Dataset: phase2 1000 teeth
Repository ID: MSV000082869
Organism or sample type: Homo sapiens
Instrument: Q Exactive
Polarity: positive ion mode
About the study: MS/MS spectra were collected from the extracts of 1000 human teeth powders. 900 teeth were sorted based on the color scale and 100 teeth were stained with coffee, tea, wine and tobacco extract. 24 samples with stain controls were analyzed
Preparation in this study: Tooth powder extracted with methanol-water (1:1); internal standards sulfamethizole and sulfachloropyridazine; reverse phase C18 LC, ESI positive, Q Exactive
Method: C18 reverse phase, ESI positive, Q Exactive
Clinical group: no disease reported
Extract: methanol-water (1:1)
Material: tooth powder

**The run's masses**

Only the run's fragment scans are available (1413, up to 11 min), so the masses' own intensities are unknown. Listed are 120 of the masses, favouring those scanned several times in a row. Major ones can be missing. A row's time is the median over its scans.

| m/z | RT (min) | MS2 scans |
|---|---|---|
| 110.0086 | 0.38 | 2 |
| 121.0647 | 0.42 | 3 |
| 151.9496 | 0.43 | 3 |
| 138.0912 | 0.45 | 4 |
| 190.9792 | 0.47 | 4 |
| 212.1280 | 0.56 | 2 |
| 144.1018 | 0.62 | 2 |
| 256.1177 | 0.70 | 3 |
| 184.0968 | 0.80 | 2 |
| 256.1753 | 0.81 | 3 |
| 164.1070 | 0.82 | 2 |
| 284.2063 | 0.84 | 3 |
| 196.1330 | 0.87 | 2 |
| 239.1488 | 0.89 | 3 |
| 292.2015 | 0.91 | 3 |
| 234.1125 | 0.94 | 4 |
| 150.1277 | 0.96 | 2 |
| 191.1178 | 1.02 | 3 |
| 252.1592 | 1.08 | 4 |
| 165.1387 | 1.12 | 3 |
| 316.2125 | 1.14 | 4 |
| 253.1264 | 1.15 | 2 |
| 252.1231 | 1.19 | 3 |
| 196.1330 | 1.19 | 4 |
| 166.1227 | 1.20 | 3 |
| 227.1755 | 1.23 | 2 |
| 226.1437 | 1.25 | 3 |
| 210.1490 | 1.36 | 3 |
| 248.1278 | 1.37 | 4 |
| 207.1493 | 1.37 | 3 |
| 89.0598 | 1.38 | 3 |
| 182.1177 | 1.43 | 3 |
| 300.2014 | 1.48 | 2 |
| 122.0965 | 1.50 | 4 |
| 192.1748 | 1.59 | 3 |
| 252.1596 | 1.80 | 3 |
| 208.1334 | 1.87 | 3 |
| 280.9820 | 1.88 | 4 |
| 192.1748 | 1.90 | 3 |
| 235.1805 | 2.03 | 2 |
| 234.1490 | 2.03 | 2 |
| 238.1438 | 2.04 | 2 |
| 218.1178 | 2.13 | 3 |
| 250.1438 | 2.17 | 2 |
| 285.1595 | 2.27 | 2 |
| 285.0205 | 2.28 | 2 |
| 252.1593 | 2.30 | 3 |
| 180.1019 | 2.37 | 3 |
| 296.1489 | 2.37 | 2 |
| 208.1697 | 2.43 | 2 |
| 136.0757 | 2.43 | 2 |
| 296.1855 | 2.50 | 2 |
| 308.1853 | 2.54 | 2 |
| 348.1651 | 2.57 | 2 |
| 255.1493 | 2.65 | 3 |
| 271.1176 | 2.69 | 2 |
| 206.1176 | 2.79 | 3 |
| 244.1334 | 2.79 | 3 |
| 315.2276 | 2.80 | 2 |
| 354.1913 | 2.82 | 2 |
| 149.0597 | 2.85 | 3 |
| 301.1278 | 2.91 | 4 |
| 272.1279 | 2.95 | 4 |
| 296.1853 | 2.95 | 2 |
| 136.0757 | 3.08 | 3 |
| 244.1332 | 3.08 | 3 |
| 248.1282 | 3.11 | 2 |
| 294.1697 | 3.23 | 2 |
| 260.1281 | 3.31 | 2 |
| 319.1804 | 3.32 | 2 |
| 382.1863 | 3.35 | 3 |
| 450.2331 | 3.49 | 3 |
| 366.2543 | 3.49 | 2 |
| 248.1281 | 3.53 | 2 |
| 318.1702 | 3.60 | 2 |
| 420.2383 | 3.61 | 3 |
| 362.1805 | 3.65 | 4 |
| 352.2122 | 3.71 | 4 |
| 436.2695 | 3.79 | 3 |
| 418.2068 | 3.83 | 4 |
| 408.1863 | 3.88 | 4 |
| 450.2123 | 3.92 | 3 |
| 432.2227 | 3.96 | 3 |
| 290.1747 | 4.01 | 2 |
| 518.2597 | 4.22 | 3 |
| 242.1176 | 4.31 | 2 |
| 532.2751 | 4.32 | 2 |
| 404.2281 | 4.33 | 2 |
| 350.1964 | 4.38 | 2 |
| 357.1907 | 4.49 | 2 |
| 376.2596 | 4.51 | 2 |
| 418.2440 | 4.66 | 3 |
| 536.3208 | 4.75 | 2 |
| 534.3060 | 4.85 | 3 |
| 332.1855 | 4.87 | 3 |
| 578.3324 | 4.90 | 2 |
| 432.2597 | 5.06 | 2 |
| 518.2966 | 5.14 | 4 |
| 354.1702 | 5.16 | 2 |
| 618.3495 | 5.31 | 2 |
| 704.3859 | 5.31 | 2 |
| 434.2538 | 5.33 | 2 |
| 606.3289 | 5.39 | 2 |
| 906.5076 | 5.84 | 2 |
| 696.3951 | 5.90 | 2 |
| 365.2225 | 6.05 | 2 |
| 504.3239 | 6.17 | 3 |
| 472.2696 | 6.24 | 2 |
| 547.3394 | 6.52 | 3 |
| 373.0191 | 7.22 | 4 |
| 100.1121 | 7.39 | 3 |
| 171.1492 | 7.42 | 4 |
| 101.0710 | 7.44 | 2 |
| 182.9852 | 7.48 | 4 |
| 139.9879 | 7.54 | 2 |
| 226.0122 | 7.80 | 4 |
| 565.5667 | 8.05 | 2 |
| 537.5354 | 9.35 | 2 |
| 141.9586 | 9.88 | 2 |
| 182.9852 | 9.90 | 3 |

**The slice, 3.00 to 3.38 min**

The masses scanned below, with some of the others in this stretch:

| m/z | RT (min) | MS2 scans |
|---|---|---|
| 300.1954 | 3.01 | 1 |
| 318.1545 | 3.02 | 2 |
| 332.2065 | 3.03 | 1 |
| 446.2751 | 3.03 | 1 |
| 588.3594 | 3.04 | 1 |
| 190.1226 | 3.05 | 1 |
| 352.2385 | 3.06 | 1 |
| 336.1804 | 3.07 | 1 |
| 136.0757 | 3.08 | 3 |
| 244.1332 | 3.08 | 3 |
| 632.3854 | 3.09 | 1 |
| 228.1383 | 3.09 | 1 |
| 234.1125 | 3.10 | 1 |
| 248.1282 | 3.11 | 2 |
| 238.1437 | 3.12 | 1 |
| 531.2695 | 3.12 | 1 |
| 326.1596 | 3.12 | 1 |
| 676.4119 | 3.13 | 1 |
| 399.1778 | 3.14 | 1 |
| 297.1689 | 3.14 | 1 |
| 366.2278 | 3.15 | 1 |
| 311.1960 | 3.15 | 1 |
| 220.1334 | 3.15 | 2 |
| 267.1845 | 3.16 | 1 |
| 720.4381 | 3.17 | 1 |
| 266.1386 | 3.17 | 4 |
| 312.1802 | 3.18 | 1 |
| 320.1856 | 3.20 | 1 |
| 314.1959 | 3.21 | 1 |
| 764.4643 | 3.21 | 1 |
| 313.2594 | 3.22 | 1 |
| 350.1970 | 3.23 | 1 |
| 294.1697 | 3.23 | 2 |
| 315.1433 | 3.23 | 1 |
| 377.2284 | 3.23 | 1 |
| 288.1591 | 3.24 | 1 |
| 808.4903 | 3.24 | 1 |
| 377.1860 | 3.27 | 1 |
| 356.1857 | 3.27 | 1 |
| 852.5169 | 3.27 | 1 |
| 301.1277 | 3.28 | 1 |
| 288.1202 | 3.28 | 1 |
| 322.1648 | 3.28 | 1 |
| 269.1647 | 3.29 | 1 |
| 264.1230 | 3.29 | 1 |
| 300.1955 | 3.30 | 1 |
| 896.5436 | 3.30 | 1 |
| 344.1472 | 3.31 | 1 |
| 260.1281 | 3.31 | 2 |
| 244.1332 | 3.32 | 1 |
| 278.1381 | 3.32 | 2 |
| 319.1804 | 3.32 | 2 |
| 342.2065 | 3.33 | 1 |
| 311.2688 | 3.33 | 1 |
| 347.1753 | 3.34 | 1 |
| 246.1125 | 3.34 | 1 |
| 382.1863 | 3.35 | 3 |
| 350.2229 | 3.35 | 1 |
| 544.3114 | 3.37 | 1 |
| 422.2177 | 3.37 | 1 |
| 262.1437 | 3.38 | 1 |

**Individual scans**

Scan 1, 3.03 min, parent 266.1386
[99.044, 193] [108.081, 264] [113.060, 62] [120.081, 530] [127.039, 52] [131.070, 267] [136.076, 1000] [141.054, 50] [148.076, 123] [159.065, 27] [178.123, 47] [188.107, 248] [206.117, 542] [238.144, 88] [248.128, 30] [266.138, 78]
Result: The ion is C14H20NO4+. Estimated probability 1.00.
Fragment ions: 99.044 C5H7O2+ | 108.081 C7H10N+ | 113.060 C6H9O2+ | 120.081 C8H10N+ | 127.039 C6H7O3+ | 131.070 C6H11O3+ | 136.076 C8H10NO+ | 141.054 C7H9O3+ | 148.076 C9H10NO+ | 178.123 C11H16NO+ loss of C3H4O3 | 188.107 C12H14NO+ loss of C2H6O3 | 206.117 C12H16NO2+ loss of C2H4O2 | 238.144 C13H20NO3+ loss of CO | 266.138 C14H20NO4+ (precursor)

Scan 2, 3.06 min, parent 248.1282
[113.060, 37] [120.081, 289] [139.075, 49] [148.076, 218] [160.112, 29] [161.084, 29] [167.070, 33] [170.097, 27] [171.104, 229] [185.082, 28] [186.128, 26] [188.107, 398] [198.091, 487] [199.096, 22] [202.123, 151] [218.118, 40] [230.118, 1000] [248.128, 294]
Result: C14H18NO3+; most likely C14H17NO3 as [M+H]+. No structure assigned. Estimated probability 0.83.
Fragment ions: 120.081 C8H10N+ | 139.075 C8H11O2+ | 148.076 C9H10NO+ | 171.104 C12H13N+• | 188.107 C12H14NO+ loss of C2H4O2 | 198.091 C13H12NO+ | 202.123 C13H16NO+ loss of CH2O2 | 218.118 C13H16NO2+ loss of CH2O | 230.118 C14H16NO2+ loss of H2O | 248.128 C14H18NO3+ (precursor)

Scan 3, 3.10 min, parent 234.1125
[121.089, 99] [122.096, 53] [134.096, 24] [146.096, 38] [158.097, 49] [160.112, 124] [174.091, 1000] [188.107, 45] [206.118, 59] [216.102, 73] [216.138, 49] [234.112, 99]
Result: C13H16NO3+; most likely C13H15NO3 as [M+H]+. No structure assigned. Estimated probability 0.93.
Fragment ions: 122.096 C8H12N+ | 158.097 C11H12N+ loss of C2H4O3 | 160.112 C11H14N+ loss of C2H2O3 | 174.091 C11H12NO+ loss of C2H4O2 | 188.107 C12H14NO+ loss of CH2O2 | 206.118 C12H16NO2+ loss of CO | 216.102 C13H14NO2+ loss of H2O | 234.112 C13H16NO3+ (precursor)

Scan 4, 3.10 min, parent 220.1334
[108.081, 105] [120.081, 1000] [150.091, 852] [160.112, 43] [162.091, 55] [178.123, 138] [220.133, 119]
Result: C13H18NO2+; most likely C13H17NO2 as [M+H]+. No structure assigned. Estimated probability 0.96. Likely class: Benzene and substituted derivatives.
Fragment ions: 108.081 C7H10N+ | 120.081 C8H10N+ | 150.091 C9H12NO+ loss of C4H6O | 160.112 C11H14N+ loss of C2H4O2 | 162.091 C10H12NO+ loss of C3H6O | 178.123 C11H16NO+ loss of C2H2O | 220.133 C13H18NO2+ (precursor)

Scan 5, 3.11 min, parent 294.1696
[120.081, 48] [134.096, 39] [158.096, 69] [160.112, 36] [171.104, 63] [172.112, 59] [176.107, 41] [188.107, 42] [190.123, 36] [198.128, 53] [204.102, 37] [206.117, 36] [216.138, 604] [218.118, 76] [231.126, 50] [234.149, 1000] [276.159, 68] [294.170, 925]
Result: The ion is C16H24NO4+. Estimated probability 0.99.
Fragment ions: 120.081 C8H10N+ | 158.096 C11H12N+ | 172.112 C12H14N+ | 176.107 C11H14NO+ | 188.107 C12H14NO+ | 198.128 C14H16N+ | 216.138 C14H18NO+ loss of C2H6O3 | 218.118 C13H16NO2+ loss of C3H8O2 | 234.149 C14H20NO2+ loss of C2H4O2 | 276.159 C16H22NO3+ loss of H2O | 294.170 C16H24NO4+ (precursor)

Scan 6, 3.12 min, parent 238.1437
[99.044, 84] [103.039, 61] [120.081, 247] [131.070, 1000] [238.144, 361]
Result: The ion is C13H20NO3+. Estimated probability 0.98.
Fragment ions: 99.044 C5H7O2+ | 103.039 C4H7O3+ | 120.081 C8H10N+ | 131.070 C6H11O3+ | 238.144 C13H20NO3+ (precursor)

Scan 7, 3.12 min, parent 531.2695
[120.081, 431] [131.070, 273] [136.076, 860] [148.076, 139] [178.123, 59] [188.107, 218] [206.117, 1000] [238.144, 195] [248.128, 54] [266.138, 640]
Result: The ion at 266.138 would be the monomer if this is a proton-bound dimer. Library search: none. Formula candidates: C28H39N2O8+, score 0.58. Assuming C28H39N2O8+: fragment formulas: 266.138 C14H20NO4+, 248.128 C14H18NO3+, 238.144 C13H20NO3+, 206.117 C12H16NO2+, 188.107 C12H14NO+, 178.123 C11H16NO+, 148.076 C9H10NO+, 136.076 C8H10NO+, 131.070 C6H11O3+, 120.081 C8H10N+.

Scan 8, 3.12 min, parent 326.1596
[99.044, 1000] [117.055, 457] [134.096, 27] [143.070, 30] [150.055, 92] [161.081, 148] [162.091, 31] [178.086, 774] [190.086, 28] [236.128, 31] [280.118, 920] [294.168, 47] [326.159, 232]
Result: C16H24NO6+; most likely C16H23NO6 as [M+H]+. No structure assigned. Estimated probability 0.91. Likely class: Benzene and substituted derivatives.
Fragment ions: 99.044 C5H7O2+ | 117.055 C5H9O3+ | 150.055 C8H8NO2+ | 161.081 C7H13O4+ | 178.086 C10H12NO2+ | 280.118 C14H18NO5+ loss of C2H6O | 326.159 C16H24NO6+ (precursor)

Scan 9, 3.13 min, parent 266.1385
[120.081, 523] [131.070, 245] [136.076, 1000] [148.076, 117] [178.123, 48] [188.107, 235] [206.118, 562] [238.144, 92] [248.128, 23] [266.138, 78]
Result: The ion is C14H20NO4+. Estimated probability 1.00.
Fragment ions: 120.081 C8H10N+ | 131.070 C6H11O3+ | 136.076 C8H10NO+ | 148.076 C9H10NO+ | 178.123 C11H16NO+ loss of C3H4O3 | 188.107 C12H14NO+ loss of C2H6O3 | 206.118 C12H16NO2+ loss of C2H4O2 | 238.144 C13H20NO3+ loss of CO | 266.138 C14H20NO4+ (precursor)

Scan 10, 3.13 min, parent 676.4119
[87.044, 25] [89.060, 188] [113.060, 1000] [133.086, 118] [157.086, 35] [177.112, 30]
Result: Tentatively C=C(C)C(=O)OCCOCCOCCOCCOCCOCCOCCOCCOCCOCCOCCOCCOCCO (C30H58O15, [M+NH4]+). Estimated probability 0.63.
Chance of each structure for C30H58O15 [M+NH4]+: 0.63 C=C(C)C(=O)OCCOCCOCCOCCOCCOCCOCCOCCOCCOCCOCCOCCOCCO | 0.37 other
Fragment ions: 89.060 C4H9O2+ | 113.060 C6H9O2+ | 133.086 C6H13O3+

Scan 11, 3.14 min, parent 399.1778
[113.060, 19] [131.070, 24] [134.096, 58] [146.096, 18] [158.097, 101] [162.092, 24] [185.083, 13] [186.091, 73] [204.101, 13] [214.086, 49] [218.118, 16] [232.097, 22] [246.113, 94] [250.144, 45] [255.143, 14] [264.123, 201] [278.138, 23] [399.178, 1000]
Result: The ion is C21H28NaO6+. Another ion of the same compound would help confirm this.

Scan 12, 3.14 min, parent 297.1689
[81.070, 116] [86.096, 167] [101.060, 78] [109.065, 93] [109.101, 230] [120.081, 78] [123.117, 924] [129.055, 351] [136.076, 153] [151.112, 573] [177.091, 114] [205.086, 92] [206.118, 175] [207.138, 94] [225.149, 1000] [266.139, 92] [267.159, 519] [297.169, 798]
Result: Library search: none. No formula scored well. Precursor loses CH2O to 267.159, C6H10O4 to 151.112. By mass alone: 151.112 C10H15O+, 136.076 C8H10NO+, 129.055 C6H9O3+, 123.117 C9H15+, 120.081 C8H10N+, 109.101 C8H13+, 109.065 C7H9O+, 101.060 C5H9O2+, 86.096 C5H12N+, 81.070 C6H9+. Possible markers: 136.076 (tyrosine immonium), 86.096 (leucine or isoleucine immonium).

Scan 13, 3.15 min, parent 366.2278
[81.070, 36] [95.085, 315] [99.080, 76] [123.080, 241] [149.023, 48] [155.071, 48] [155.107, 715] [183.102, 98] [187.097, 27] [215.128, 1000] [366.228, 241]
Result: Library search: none. Formula candidates: C20H32NO5+, score 0.90. Assuming C20H32NO5+: fragments: 215.128 C11H19O4+, 183.102 C10H15O3+, 155.107 C9H15O2+, 155.071 C8H11O3+, 149.023 C8H5O3+, 123.080 C8H11O+, 99.080 C6H11O+, 95.085 C7H11+.

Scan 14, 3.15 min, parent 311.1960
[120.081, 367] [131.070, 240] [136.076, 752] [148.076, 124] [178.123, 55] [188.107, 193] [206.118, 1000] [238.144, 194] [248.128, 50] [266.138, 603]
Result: Best ion formula, uncertain: C16H27N2O4+. Another ion of the same compound would help confirm this. Estimated probability 0.84.
Fragment ions: 120.081 C8H10N+ | 131.070 C6H11O3+ | 136.076 C8H10NO+ | 148.076 C9H10NO+ | 178.123 C11H16NO+ | 206.118 C12H16NO2+ | 238.144 C13H20NO3+ loss of C3H7NO | 248.128 C14H18NO3+ | 266.138 C14H20NO4+ loss of C2H7N

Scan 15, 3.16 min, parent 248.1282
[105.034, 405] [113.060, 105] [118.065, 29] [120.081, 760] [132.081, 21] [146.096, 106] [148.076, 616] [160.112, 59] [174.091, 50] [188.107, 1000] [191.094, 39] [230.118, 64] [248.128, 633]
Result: C14H18NO3+; most likely C14H17NO3 as [M+H]+. No structure assigned. Estimated probability 0.93.
Fragment ions: 105.034 C7H5O+ | 113.060 C6H9O2+ | 120.081 C8H10N+ | 146.096 C10H12N+ | 148.076 C9H10NO+ | 160.112 C11H14N+ loss of C3H4O3 | 174.091 C11H12NO+ loss of C3H6O2 | 188.107 C12H14NO+ loss of C2H4O2 | 230.118 C14H16NO2+ loss of H2O | 248.128 C14H18NO3+ (precursor)

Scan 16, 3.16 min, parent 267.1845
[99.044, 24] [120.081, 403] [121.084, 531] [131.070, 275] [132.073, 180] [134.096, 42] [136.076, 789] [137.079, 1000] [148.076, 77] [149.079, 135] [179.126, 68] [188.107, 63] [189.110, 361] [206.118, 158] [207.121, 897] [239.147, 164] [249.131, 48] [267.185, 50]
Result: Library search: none. No formula scored well. By mass alone: 120.081 C8H10N+. Possible markers: 120.081 (phenylalanine immonium).

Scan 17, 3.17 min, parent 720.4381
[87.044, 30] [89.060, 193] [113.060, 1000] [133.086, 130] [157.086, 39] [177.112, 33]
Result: Tentatively C=C(C)C(=O)OCCOCCOCCOCCOCCOCCOCCOCCOCCOCCOCCOCCOCCOCCO (C32H62O16, [M+NH4]+). Estimated probability 0.63.
Chance of each structure for C32H62O16 [M+NH4]+: 0.63 C=C(C)C(=O)OCCOCCOCCOCCOCCOCCOCCOCCOCCOCCOCCOCCOCCOCCO | 0.37 other
Fragment ions: 89.060 C4H9O2+ | 113.060 C6H9O2+ | 133.086 C6H13O3+

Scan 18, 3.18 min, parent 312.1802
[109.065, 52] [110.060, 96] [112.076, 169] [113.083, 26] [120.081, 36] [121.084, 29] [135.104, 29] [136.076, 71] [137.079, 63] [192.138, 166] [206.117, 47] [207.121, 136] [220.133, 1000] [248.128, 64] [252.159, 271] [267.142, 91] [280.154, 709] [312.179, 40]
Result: C16H26NO5+; most likely C16H25NO5 as [M+H]+. No structure assigned. Estimated probability 0.85.
Chance of each structure for C16H25NO5 [M+H]+: 0.37 COC(=O)CCCCc1onc(C)c1CCCCC(=O)OC | 0.63 other
Fragment ions: 109.065 C7H9O+ | 110.060 C6H8NO+ | 112.076 C6H10NO+ | 136.076 C8H10NO+ | 192.138 C12H18NO+ | 206.117 C12H16NO2+ | 220.133 C13H18NO2+ loss of C3H8O3 | 248.128 C14H18NO3+ | 252.159 C14H22NO3+ loss of C2H4O2 | 280.154 C15H22NO4+ loss of CH4O | 312.179 C16H26NO5+ (precursor)

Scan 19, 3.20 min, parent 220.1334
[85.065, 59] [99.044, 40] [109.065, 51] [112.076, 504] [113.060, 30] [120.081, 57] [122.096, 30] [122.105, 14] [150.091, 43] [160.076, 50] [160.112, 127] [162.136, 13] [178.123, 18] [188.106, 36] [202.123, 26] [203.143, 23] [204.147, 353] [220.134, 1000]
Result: C13H18NO2+; most likely C13H17NO2 as [M+H]+. No structure assigned. Estimated probability 0.74.
Chance of each structure for C13H17NO2 [M+H]+: 0.33 N-(4-methylphenyl)-5-oxohexanamide, CC(=O)CCCC(=O)Nc1ccc(C)cc1 | 0.05 N-benzyl-5-oxohexanamide, CC(=O)CCCC(=O)NCc1ccccc1 | 0.62 other
Fragment ions: 85.065 C5H9O+ | 99.044 C5H7O2+ | 109.065 C7H9O+ | 112.076 C6H10NO+ | 113.060 C6H9O2+ | 120.081 C8H10N+ | 122.096 C8H12N+ loss of C5H6O2 | 150.091 C9H12NO+ loss of C4H6O | 160.076 C10H10NO+ loss of C3H8O | 160.112 C11H14N+ loss of C2H4O2 | 188.106 C12H14NO+ loss of CH4O | 202.123 C13H16NO+ loss of H2O | 220.134 C13H18NO2+ (precursor)

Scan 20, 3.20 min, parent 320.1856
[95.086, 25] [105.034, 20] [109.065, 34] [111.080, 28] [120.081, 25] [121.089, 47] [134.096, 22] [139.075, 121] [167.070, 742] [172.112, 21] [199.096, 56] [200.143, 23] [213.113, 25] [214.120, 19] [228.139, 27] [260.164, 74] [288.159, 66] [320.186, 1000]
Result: The ion is C18H26NO4+. Estimated probability 0.97.
Fragment ions: 109.065 C7H9O+ | 139.075 C8H11O2+ | 167.070 C9H11O3+ | 199.096 C10H15O4+ | 260.164 C16H22NO2+ loss of C2H4O2 | 288.159 C17H22NO3+ loss of CH4O | 320.186 C18H26NO4+ (precursor)

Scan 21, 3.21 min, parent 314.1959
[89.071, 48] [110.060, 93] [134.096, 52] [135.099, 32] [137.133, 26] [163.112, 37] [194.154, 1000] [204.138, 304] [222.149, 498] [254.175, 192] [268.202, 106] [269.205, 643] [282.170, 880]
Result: Best ion formula, uncertain: C16H28NO5+. Estimated probability 0.68.
Chance of each structure for C16H27NO5 [M+H]+: 0.11 COC(=O)CCC(C)(COC(C)=O)C1=NC(C(C)(C)C)CO1 | 0.89 other
Fragment ions: 110.060 C6H8NO+ | 134.096 C9H12N+ | 194.154 C12H20NO+ | 204.138 C13H18NO+ | 222.149 C13H20NO2+ loss of C3H8O3 | 254.175 C14H24NO3+ loss of C2H4O2 | 282.170 C15H24NO4+ loss of CH4O

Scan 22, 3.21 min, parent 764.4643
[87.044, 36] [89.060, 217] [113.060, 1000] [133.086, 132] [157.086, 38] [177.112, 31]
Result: Tentatively C=C(C)C(=O)OCCOCCOCCOCCOCCOCCOCCOCCOCCOCCOCCOCCOCCOCCOCCO (C34H66O17, [M+NH4]+). Estimated probability 0.63.
Chance of each structure for C34H66O17 [M+NH4]+: 0.63 C=C(C)C(=O)OCCOCCOCCOCCOCCOCCOCCOCCOCCOCCOCCOCCOCCOCCOCCO | 0.37 other
Fragment ions: 89.060 C4H9O2+ | 113.060 C6H9O2+ | 133.086 C6H13O3+

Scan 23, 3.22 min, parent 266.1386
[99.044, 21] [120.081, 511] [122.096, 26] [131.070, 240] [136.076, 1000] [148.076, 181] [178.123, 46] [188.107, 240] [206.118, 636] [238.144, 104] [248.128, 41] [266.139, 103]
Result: The ion is C14H20NO4+. Estimated probability 1.00.
Fragment ions: 120.081 C8H10N+ | 131.070 C6H11O3+ | 136.076 C8H10NO+ | 148.076 C9H10NO+ | 178.123 C11H16NO+ loss of C3H4O3 | 188.107 C12H14NO+ loss of C2H6O3 | 206.118 C12H16NO2+ loss of C2H4O2 | 238.144 C13H20NO3+ loss of CO | 248.128 C14H18NO3+ loss of H2O | 266.139 C14H20NO4+ (precursor)

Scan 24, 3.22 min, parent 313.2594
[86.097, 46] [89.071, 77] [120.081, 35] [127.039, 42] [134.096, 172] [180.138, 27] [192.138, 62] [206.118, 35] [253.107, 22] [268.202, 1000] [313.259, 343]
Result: Tentatively CN(C)C(=O)NCC1(C)CC(NC(=O)N(C)C)CC(C)(C)C1 (C16H32N4O2, [M+H]+). Estimated probability 0.58.
Chance of each structure for C16H32N4O2 [M+H]+: 0.58 CN(C)C(=O)NCC1(C)CC(NC(=O)N(C)C)CC(C)(C)C1 | 0.42 other
Fragment ions: 86.097 C5H12N+ | 89.071 C3H9N2O+ | 134.096 C9H12N+ | 268.202 C14H26N3O2+ loss of C2H7N | 313.259 C16H33N4O2+ (precursor)

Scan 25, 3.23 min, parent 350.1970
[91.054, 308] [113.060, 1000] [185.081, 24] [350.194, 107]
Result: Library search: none. Formula candidates: C19H28NO5+, score 0.72. Assuming C19H28NO5+: assigned product ions: 113.060 C6H9O2+, 91.054 C7H7+.

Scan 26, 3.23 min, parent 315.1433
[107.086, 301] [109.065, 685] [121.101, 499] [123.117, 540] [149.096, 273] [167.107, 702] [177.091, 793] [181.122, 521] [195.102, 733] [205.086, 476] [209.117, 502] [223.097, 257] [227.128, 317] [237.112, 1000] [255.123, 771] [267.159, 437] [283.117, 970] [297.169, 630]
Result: C15H23O7+; most likely C15H22O7 as [M+H]+. No structure assigned. Estimated probability 0.88.
Fragment ions: 107.086 C8H11+ | 109.065 C7H9O+ | 121.101 C9H13+ | 123.117 C9H15+ | 149.096 C10H13O+ | 167.107 C10H15O2+ | 177.091 C11H13O2+ | 181.122 C11H17O2+ | 195.102 C11H15O3+ | 205.086 C12H13O3+ | 209.117 C12H17O3+ | 223.097 C12H15O4+ loss of C3H8O3 | 227.128 C12H19O4+ loss of C3H4O3 | 237.112 C13H17O4+ loss of C2H6O3 | 255.123 C13H19O5+ loss of C2H4O2 | 283.117 C14H19O6+ loss of CH4O

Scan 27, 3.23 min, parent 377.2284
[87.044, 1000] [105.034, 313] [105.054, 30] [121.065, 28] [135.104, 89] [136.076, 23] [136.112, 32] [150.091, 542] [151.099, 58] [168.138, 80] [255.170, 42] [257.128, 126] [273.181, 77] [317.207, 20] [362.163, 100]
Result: C17H33N2O7+; most likely C17H32N2O7 as [M+H]+. No structure assigned. Another ion of the same compound would help confirm this. Estimated probability 0.79.
Fragment ions: 87.044 C4H7O2+ | 105.034 C7H5O+ | 150.091 C9H12NO+ | 168.138 C10H18NO+ | 255.170 C13H23N2O3+ | 273.181 C13H25N2O4+

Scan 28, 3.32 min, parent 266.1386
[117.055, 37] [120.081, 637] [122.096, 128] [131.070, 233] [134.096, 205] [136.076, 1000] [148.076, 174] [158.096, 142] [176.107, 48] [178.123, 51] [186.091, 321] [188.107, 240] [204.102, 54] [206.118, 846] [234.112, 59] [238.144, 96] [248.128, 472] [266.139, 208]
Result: The ion is C14H20NO4+. Estimated probability 1.00.
Fragment ions: 120.081 C8H10N+ | 122.096 C8H12N+ | 131.070 C6H11O3+ | 134.096 C9H12N+ | 136.076 C8H10NO+ | 148.076 C9H10NO+ | 158.096 C11H12N+ | 176.107 C11H14NO+ loss of C3H6O3 | 178.123 C11H16NO+ loss of C3H4O3 | 186.091 C12H12NO+ | 188.107 C12H14NO+ loss of C2H6O3 | 204.102 C12H14NO2+ loss of C2H6O2 | 206.118 C12H16NO2+ loss of C2H4O2 | 234.112 C13H16NO3+ loss of CH4O | 238.144 C13H20NO3+ loss of CO | 248.128 C14H18NO3+ loss of H2O | 266.139 C14H20NO4+ (precursor)

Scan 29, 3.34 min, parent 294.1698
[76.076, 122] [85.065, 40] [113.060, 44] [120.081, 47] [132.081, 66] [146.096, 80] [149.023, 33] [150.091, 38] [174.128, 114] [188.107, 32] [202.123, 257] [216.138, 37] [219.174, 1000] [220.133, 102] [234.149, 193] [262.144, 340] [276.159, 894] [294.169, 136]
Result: The ion is C16H24NO4+. Estimated probability 0.99.
Fragment ions: 76.076 C3H10NO+ | 113.060 C6H9O2+ | 120.081 C8H10N+ | 132.081 C9H10N+ | 146.096 C10H12N+ | 174.128 C12H16N+ | 202.123 C13H16NO+ loss of C3H8O3 | 219.174 C15H23O+ loss of CHNO3 | 220.133 C13H18NO2+ loss of C3H6O2 | 234.149 C14H20NO2+ loss of C2H4O2 | 262.144 C15H20NO3+ loss of CH4O | 276.159 C16H22NO3+ loss of H2O | 294.169 C16H24NO4+ (precursor)

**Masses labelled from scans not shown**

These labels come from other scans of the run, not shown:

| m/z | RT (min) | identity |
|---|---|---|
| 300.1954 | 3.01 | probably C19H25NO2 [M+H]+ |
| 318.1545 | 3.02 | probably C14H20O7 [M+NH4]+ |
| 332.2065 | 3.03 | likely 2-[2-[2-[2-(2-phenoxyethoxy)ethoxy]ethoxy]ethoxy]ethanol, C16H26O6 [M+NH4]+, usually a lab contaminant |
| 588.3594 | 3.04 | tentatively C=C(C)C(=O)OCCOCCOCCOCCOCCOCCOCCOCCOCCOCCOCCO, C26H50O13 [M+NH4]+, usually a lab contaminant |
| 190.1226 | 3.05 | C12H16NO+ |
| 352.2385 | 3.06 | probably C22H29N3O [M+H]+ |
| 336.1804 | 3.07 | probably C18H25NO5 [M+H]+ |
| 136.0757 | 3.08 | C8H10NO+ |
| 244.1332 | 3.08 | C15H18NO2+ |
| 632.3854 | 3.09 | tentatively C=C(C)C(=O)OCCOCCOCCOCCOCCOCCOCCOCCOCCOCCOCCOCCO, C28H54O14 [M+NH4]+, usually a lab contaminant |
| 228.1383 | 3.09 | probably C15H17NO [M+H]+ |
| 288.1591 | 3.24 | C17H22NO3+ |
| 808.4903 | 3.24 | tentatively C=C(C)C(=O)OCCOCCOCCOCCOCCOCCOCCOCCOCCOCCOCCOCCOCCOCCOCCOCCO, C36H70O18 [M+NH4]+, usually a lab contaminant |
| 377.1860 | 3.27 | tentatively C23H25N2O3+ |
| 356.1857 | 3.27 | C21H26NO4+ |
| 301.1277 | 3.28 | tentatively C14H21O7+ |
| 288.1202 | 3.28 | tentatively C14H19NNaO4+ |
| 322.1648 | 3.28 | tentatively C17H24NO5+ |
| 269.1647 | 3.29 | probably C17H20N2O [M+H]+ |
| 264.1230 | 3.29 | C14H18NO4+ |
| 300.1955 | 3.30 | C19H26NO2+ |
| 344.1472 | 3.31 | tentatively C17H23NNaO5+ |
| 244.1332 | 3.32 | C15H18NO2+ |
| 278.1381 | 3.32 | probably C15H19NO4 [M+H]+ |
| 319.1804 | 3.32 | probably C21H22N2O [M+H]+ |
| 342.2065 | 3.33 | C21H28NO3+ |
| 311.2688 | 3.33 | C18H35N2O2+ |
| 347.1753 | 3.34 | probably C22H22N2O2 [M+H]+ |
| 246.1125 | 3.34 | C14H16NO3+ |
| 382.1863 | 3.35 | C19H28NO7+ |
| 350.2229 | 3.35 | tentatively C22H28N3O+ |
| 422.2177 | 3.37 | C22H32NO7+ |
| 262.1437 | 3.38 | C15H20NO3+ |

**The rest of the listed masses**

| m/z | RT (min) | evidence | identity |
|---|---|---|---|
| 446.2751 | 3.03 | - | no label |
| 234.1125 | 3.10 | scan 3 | probably C13H15NO3 [M+H]+ |
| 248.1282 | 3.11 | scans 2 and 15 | probably C14H17NO3 [M+H]+ |
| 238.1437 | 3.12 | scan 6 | C13H20NO3+ |
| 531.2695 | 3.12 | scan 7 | no label |
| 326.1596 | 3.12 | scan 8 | probably C16H23NO6 [M+H]+ |
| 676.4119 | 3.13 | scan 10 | tentatively C=C(C)C(=O)OCCOCCOCCOCCOCCOCCOCCOCCOCCOCCOCCOCCOCCO, C30H58O15 [M+NH4]+, usually a lab contaminant |
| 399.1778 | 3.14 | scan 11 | probably C21H28NaO6+ |
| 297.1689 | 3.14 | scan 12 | no label |
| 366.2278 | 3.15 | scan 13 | no label |
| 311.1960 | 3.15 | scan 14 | tentatively C16H27N2O4+ |
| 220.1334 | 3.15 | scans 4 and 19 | probably C13H17NO2 [M+H]+ |
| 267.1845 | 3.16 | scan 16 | no label |
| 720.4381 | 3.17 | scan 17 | tentatively C=C(C)C(=O)OCCOCCOCCOCCOCCOCCOCCOCCOCCOCCOCCOCCOCCOCCO, C32H62O16 [M+NH4]+, usually a lab contaminant |
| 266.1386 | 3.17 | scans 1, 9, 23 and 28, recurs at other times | C14H20NO4+ (perhaps background, or a peak's tail) |
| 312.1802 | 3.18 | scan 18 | probably C16H25NO5 [M+H]+ |
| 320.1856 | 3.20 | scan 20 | C18H26NO4+ |
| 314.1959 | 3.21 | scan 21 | tentatively C16H28NO5+ |
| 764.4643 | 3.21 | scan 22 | tentatively C=C(C)C(=O)OCCOCCOCCOCCOCCOCCOCCOCCOCCOCCOCCOCCOCCOCCOCCO, C34H66O17 [M+NH4]+, usually a lab contaminant |
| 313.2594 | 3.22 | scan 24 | tentatively CN(C)C(=O)NCC1(C)CC(NC(=O)N(C)C)CC(C)(C)C1, C16H32N4O2 [M+H]+ |
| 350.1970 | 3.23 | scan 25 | no label |
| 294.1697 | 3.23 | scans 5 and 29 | C16H24NO4+ |
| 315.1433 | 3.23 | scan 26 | probably C15H22O7 [M+H]+ |
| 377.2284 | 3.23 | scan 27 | probably C17H32N2O7 [M+H]+ |
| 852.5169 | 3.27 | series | likely an ethoxylated polymer, one of a series 44.026 Da apart in neutral mass |
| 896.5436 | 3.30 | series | likely an ethoxylated polymer, one of a series 44.026 Da apart in neutral mass |
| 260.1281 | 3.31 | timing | probably [M+H-H2O]+ of the molecule that gives 278.1381 (C15H19NO4) |
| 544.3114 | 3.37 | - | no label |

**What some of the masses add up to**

- At 3.32 min, 2 masses probably come from one molecule, C15H19NO4: 278.1381 [M+H]+ and 260.1281 [M+H-H2O]+.